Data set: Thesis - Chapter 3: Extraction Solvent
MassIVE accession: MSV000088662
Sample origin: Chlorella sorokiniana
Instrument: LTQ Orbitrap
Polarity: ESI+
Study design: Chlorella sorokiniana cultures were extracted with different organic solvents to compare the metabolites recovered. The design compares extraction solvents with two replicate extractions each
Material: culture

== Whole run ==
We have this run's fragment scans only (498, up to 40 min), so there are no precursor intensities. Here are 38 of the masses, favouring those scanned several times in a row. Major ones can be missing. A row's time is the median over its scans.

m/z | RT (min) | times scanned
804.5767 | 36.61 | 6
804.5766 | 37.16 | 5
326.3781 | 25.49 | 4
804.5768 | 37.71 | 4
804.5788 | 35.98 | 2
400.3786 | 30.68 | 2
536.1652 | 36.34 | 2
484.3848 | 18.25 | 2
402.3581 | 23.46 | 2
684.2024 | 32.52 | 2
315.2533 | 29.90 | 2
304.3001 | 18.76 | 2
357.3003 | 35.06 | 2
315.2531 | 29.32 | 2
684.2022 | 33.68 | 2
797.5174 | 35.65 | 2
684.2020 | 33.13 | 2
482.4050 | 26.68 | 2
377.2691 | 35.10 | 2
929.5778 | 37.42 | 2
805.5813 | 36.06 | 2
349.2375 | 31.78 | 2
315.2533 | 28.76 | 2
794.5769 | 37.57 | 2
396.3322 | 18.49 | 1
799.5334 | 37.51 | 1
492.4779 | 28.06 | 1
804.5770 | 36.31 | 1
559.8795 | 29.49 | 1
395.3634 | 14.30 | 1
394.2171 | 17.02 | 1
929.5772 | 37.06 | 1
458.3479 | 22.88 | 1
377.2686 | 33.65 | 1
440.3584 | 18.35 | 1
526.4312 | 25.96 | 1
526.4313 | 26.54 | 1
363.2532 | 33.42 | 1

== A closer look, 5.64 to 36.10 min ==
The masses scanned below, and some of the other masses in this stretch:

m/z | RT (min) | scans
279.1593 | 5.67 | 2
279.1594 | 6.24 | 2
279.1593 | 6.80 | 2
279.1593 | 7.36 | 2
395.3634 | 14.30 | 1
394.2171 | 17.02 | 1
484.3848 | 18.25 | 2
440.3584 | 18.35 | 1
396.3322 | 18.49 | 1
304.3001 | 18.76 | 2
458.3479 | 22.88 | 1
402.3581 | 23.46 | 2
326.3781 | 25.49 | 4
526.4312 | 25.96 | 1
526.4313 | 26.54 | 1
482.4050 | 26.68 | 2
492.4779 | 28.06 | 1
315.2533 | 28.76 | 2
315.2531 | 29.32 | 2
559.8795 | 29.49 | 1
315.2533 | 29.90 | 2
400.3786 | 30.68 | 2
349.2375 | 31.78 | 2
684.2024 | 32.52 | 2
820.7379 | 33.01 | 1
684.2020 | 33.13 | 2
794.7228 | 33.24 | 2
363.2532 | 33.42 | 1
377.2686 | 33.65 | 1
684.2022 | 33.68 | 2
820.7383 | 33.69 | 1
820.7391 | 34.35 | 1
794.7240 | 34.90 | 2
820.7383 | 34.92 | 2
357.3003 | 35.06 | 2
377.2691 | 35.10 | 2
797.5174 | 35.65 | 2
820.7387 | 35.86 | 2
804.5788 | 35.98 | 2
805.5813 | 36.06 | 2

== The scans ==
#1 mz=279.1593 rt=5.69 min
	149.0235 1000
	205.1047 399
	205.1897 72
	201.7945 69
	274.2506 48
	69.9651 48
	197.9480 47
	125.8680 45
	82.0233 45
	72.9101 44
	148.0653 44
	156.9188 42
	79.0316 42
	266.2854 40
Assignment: C16H23O4+; most likely C16H22O4 as [M+H]+. No structure assigned. Class: Benzene and substituted derivatives. This scan alone may not settle the call.
Ranked candidates for C16H22O4 [M+H]+:
Dibutyl phthalate, CCCCOC(=O)c1ccccc1C(=O)OCCCC (0.26)
Diisobutyl phthalate, CC(C)COC(=O)c1ccccc1C(=O)OCC(C)C (0.05)
Dibutyl terephthalate, CCCCOC(=O)c1ccc(C(=O)OCCCC)cc1 (0.03)
something else (0.66)

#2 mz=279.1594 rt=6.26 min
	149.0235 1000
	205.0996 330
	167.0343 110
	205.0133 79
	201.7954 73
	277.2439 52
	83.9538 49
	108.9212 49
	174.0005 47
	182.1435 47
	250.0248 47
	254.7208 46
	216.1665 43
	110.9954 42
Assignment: C16H23O4+; most likely C16H22O4 as [M+H]+. No structure assigned. Class: Benzene and substituted derivatives. This scan alone may not settle the call.
Annotated peaks:
167.0343: C8H7O4+ loss of C8H16
Ranked candidates for C16H22O4 [M+H]+:
Dibutyl phthalate, CCCCOC(=O)c1ccccc1C(=O)OCCCC (0.13)
Diisobutyl phthalate, CC(C)COC(=O)c1ccccc1C(=O)OCC(C)C (0.03)
something else (0.84)

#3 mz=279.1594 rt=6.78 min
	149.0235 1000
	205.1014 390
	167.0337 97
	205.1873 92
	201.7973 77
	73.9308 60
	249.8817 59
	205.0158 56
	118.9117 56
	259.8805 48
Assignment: C16H23O4+; most likely C16H22O4 as [M+H]+. No structure assigned. Class: Benzene and substituted derivatives.
Annotated peaks:
167.0337: C8H7O4+ loss of C8H16

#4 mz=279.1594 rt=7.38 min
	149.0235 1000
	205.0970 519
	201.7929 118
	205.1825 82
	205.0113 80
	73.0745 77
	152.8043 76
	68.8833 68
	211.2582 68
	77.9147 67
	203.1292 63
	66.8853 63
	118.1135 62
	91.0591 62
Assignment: Tentative composition C16H23O4+. This scan alone may not settle the call.

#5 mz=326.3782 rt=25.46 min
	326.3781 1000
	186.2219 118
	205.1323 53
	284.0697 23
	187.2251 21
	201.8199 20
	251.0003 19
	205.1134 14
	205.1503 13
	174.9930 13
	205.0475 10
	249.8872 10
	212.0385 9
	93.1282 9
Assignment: [M]+ of C22H48N; a weak lead is Didecyl-dimethylammonium, CCCCCCCCCC[N+](C)(C)CCCCCCCCCC or something close to it.

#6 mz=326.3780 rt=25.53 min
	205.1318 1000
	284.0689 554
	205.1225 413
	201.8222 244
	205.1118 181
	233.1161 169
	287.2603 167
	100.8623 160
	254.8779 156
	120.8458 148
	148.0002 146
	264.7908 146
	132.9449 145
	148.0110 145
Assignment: Tentative composition C22H48N+. This scan alone may not settle the call. Some main peaks are unassigned, so the spectrum may be mixed.

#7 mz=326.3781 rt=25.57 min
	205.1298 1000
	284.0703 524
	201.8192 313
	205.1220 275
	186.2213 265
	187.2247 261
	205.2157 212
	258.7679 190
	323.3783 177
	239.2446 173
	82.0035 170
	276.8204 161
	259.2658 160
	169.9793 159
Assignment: Tentative composition C22H48N+. This scan alone may not settle the call. Some main peaks are unassigned, so the spectrum may be mixed.

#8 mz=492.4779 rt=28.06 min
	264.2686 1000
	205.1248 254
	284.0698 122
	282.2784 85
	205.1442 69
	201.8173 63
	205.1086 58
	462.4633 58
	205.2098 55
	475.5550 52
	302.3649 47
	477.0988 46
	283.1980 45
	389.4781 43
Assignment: Fragments are those of a ceramide. Mass fits Cer 18:1;O2/14:0, C32H63NO3, as [M+H-H2O]+.
Annotated peaks:
282.2784: C18H36NO+
264.2686: C18H34N+

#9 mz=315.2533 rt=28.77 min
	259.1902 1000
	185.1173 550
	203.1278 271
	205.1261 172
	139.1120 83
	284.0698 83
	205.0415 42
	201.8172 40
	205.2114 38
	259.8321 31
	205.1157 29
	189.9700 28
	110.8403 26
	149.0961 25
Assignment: C18H35O4+; most likely C18H34O4 as [M+H]+. No structure assigned. Class: Fatty Acyls. This scan alone may not settle the call.
Annotated peaks:
259.1902: C14H27O4+ loss of C4H8
203.1278: C10H19O4+ loss of C8H16
185.1173: C10H17O3+ loss of C8H18O
139.1120: C9H15O+ loss of C9H20O3
Ranked candidates for C18H34O4 [M+H]+:
Dibutyl sebacate, CCCCOC(=O)CCCCCCCCC(=O)OCCCC (0.23)
1-O-butyl 10-O-(2-methylpropyl) decanedioate, CCCCOC(=O)CCCCCCCCC(=O)OCC(C)C (0.04)
bis(2-methylpropyl) decanedioate, CC(C)COC(=O)CCCCCCCCC(=O)OCC(C)C (0.03)
something else (0.70)

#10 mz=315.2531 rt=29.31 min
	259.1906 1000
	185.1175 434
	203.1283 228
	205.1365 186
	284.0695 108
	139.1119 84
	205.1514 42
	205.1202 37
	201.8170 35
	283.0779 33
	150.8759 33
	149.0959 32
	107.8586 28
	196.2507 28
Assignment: C18H35O4+; most likely C18H34O4 as [M+H]+. No structure assigned. Class: Fatty Acyls.
Annotated peaks:
259.1906: C14H27O4+ loss of C4H8
203.1283: C10H19O4+ loss of C8H16
185.1175: C10H17O3+ loss of C8H18O
139.1119: C9H15O+ loss of C9H20O3
Ranked candidates for C18H34O4 [M+H]+:
Dibutyl sebacate, CCCCOC(=O)CCCCCCCCC(=O)OCCCC (0.25)
1-O-butyl 10-O-(2-methylpropyl) decanedioate, CCCCOC(=O)CCCCCCCCC(=O)OCC(C)C (0.04)
bis(2-methylpropyl) decanedioate, CC(C)COC(=O)CCCCCCCCC(=O)OCC(C)C (0.03)
something else (0.68)

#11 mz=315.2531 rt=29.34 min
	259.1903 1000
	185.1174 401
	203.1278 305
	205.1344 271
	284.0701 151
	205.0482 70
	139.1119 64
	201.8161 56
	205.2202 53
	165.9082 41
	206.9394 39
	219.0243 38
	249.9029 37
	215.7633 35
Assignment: Tentatively Dibutyl sebacate, CCCCOC(=O)CCCCCCCCC(=O)OCCCC (C18H34O4, [M+H]+). This scan alone may not settle the call.
Annotated peaks:
259.1903: C14H27O4+ loss of C4H8
203.1278: C10H19O4+ loss of C8H16
185.1174: C10H17O3+ loss of C8H18O
139.1119: C9H15O+ loss of C9H20O3
Ranked candidates for C18H34O4 [M+H]+:
Dibutyl sebacate, CCCCOC(=O)CCCCCCCCC(=O)OCCCC (0.53)
something else (0.47)

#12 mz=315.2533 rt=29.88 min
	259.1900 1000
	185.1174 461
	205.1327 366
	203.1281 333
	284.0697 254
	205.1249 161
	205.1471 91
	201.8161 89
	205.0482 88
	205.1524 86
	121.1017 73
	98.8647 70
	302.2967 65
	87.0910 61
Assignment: Ion formula C18H35O4+; adduct and structure open. Class: Fatty Acyls. This scan alone may not settle the call.
Annotated peaks:
259.1900: C14H27O4+ loss of C4H8
203.1281: C10H19O4+ loss of C8H16
185.1174: C10H17O3+ loss of C8H18O
121.1017: C9H13+
Ranked candidates for C18H34O4 [M+H]+:
Dibutyl sebacate, CCCCOC(=O)CCCCCCCCC(=O)OCCCC (0.35)
something else (0.65)

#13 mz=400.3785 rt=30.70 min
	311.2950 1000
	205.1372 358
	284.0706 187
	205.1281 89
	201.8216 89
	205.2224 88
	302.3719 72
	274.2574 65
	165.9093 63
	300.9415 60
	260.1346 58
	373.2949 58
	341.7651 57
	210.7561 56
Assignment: Tentative composition C24H50NO3+.
Annotated peaks:
311.2950: C20H39O2+ loss of C4H11NO

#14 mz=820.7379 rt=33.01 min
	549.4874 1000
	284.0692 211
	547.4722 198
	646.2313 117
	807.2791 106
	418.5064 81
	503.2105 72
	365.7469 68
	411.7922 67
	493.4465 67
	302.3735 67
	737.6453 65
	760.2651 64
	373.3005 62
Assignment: [M+NH4]+ of TG 48:2, C51H94O6 (rule-based lipid annotation). Sum composition; the individual chains are not resolved.
Annotated peaks:
549.4874: C35H65O4+
547.4722: C35H63O4+

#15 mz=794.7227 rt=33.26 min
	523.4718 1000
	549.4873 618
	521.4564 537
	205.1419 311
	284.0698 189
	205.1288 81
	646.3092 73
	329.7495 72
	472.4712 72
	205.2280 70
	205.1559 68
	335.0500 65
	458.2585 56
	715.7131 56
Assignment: [M+NH4]+ of TG 46:1, C49H92O6 (rule-based lipid annotation).
Annotated peaks:
549.4873: C35H65O4+
523.4718: C33H63O4+
521.4564: C33H61O4+
472.4712: C29H62NO3+

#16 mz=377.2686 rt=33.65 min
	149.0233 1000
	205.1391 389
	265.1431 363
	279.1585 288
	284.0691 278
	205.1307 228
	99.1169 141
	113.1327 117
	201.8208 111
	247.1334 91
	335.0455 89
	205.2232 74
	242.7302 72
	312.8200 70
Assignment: Small ions: 113.1327 C8H17+, 99.1169 C7H15+.

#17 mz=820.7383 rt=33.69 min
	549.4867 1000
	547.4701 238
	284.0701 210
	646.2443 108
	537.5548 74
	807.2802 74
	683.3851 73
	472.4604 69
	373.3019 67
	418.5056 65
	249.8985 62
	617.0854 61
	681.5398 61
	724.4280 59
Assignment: Lipid: TG 48:2 (C51H94O6, [M+NH4]+).
Annotated peaks:
549.4867: C35H65O4+

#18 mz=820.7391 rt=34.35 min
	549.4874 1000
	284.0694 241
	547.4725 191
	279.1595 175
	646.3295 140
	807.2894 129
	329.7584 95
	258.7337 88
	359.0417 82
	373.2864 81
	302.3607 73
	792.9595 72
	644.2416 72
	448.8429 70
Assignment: [M+NH4]+ of TG 48:2, C51H94O6 (rule-based lipid annotation).
Annotated peaks:
549.4874: C35H65O4+
547.4725: C35H63O4+
279.1595: C16H23O4+

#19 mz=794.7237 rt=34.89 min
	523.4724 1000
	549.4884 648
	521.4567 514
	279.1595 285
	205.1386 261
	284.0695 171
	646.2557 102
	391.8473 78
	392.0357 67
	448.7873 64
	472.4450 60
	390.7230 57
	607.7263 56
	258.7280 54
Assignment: [M+NH4]+ of TG 46:1, C49H92O6 (rule-based lipid annotation). Only the total of carbons and double bonds is known.
Annotated peaks:
549.4884: C35H65O4+
523.4724: C33H63O4+
521.4567: C33H61O4+
279.1595: C16H23O4+

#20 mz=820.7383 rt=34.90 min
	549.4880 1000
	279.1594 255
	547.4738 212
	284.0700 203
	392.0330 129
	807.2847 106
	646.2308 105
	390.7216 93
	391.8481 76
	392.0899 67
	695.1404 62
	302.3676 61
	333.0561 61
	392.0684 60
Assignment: Level 3: TG 48:2 | C51H94O6 | [M+NH4]+.
Annotated peaks:
549.4880: C35H65O4+
547.4738: C35H63O4+
279.1594: C16H23O4+

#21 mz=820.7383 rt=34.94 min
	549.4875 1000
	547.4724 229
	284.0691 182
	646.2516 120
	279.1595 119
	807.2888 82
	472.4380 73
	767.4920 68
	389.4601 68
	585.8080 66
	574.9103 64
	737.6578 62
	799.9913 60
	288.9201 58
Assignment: triacylglycerol; TG 48:2; C51H94O6; [M+NH4]+. Sum composition; the individual chains are not resolved.
Annotated peaks:
549.4875: C35H65O4+
547.4724: C35H63O4+
279.1595: C16H23O4+

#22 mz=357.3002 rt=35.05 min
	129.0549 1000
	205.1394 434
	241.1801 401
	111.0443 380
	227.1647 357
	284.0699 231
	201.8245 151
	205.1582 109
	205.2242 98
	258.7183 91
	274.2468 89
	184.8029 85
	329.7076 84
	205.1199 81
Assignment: Small ions: 129.0549 C6H9O3+, 111.0443 C6H7O2+.

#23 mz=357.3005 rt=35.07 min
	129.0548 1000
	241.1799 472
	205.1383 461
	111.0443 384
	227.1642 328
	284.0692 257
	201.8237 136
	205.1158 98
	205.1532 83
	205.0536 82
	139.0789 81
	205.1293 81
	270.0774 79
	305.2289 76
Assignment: Small ions: 129.0548 C6H9O3+, 111.0443 C6H7O2+.

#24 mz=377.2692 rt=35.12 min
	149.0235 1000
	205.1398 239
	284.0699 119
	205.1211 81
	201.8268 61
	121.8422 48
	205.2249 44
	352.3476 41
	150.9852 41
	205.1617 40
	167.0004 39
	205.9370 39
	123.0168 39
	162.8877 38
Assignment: Tentative composition C23H37O4+. This scan alone may not settle the call.

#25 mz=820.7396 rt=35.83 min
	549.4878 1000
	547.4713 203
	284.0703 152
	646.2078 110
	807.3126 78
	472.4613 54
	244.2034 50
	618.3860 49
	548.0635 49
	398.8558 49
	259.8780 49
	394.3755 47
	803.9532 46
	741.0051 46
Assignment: Lipid: TG 48:2 (C51H94O6, [M+NH4]+).
Annotated peaks:
549.4878: C35H65O4+
547.4713: C35H63O4+

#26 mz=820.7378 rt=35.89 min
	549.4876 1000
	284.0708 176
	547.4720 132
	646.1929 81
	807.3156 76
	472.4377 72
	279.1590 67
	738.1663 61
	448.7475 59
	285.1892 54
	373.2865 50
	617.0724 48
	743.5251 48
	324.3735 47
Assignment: [M+NH4]+ of TG 48:2, C51H94O6 (rule-based lipid annotation).
Annotated peaks:
549.4876: C35H65O4+
547.4720: C35H63O4+
279.1590: C16H23O4+

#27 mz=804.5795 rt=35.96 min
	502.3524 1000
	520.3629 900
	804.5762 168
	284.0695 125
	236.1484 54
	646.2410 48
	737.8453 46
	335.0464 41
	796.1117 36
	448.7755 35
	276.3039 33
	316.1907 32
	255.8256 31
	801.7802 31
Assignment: C50H78NO7+; most likely C50H77NO7 as [M+H]+. No structure assigned. This scan alone may not settle the call.
Annotated peaks:
804.5762: precursor
520.3629: C30H50NO6+
502.3524: C30H48NO5+
236.1484: C10H22NO5+

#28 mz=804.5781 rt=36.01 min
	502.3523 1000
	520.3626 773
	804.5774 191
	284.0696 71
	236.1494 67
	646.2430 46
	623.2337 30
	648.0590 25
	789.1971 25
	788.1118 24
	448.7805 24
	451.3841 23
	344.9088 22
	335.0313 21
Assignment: C50H78NO7+; most likely C50H77NO7 as [M+H]+. No structure assigned.
Annotated peaks:
804.5774: precursor
520.3626: C30H50NO6+
502.3523: C30H48NO5+
236.1494: C10H22NO5+

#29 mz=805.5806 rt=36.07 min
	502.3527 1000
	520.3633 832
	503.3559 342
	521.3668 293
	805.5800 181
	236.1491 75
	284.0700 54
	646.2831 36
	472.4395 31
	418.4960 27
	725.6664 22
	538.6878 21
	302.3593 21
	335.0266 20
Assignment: Tentative composition C50H78NO7+.

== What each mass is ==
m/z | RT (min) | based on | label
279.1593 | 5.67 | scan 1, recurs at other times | probably C16H22O4 [M+H]+ (perhaps background, or a peak's tail)
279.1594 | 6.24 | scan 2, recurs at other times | probably C16H22O4 [M+H]+ (perhaps background, or a peak's tail)
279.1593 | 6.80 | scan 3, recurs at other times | probably C16H22O4 [M+H]+ (perhaps background, or a peak's tail)
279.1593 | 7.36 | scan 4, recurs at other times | tentatively C16H23O4+ (perhaps background, or a peak's tail)
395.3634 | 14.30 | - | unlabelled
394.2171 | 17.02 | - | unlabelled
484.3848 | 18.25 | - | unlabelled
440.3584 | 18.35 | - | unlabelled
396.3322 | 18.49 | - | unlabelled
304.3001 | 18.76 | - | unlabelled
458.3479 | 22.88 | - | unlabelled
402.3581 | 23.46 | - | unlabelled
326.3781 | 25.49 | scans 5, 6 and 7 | tentatively Didecyl-dimethylammonium or an isomer, C22H48N [M]+, usually a lab contaminant
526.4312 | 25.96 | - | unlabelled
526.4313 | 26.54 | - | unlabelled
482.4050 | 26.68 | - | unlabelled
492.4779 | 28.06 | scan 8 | Cer 18:1;O2/14:0, C32H63NO3 [M+H-H2O]+
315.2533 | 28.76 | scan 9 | probably C18H34O4 [M+H]+
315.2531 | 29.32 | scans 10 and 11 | tentatively Dibutyl sebacate, C18H34O4 [M+H]+, usually a lab contaminant
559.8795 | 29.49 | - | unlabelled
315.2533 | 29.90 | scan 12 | probably C18H35O4+
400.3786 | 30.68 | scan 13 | tentatively C24H50NO3+
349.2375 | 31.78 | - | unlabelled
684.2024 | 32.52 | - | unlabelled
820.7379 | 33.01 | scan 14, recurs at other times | TG 48:2, C51H94O6 [M+NH4]+ (perhaps background, or a peak's tail)
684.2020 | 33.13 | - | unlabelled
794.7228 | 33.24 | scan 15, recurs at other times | TG 46:1, C49H92O6 [M+NH4]+ (perhaps background, or a peak's tail)
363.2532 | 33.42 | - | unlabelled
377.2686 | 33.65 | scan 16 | unlabelled
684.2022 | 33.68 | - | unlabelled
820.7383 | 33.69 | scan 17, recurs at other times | TG 48:2, C51H94O6 [M+NH4]+ (perhaps background, or a peak's tail)
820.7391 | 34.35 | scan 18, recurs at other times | TG 48:2, C51H94O6 [M+NH4]+ (perhaps background, or a peak's tail)
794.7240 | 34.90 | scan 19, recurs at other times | TG 46:1, C49H92O6 [M+NH4]+ (perhaps background, or a peak's tail)
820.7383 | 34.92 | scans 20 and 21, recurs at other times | TG 48:2, C51H94O6 [M+NH4]+ (perhaps background, or a peak's tail)
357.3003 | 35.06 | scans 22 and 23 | unlabelled
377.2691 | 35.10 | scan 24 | tentatively C23H37O4+
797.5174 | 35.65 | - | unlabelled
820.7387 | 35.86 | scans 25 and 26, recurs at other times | TG 48:2, C51H94O6 [M+NH4]+ (perhaps background, or a peak's tail)
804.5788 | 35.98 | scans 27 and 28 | probably C50H77NO7 [M+H]+
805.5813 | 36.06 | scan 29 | perhaps an isotope peak of C50H78NO7+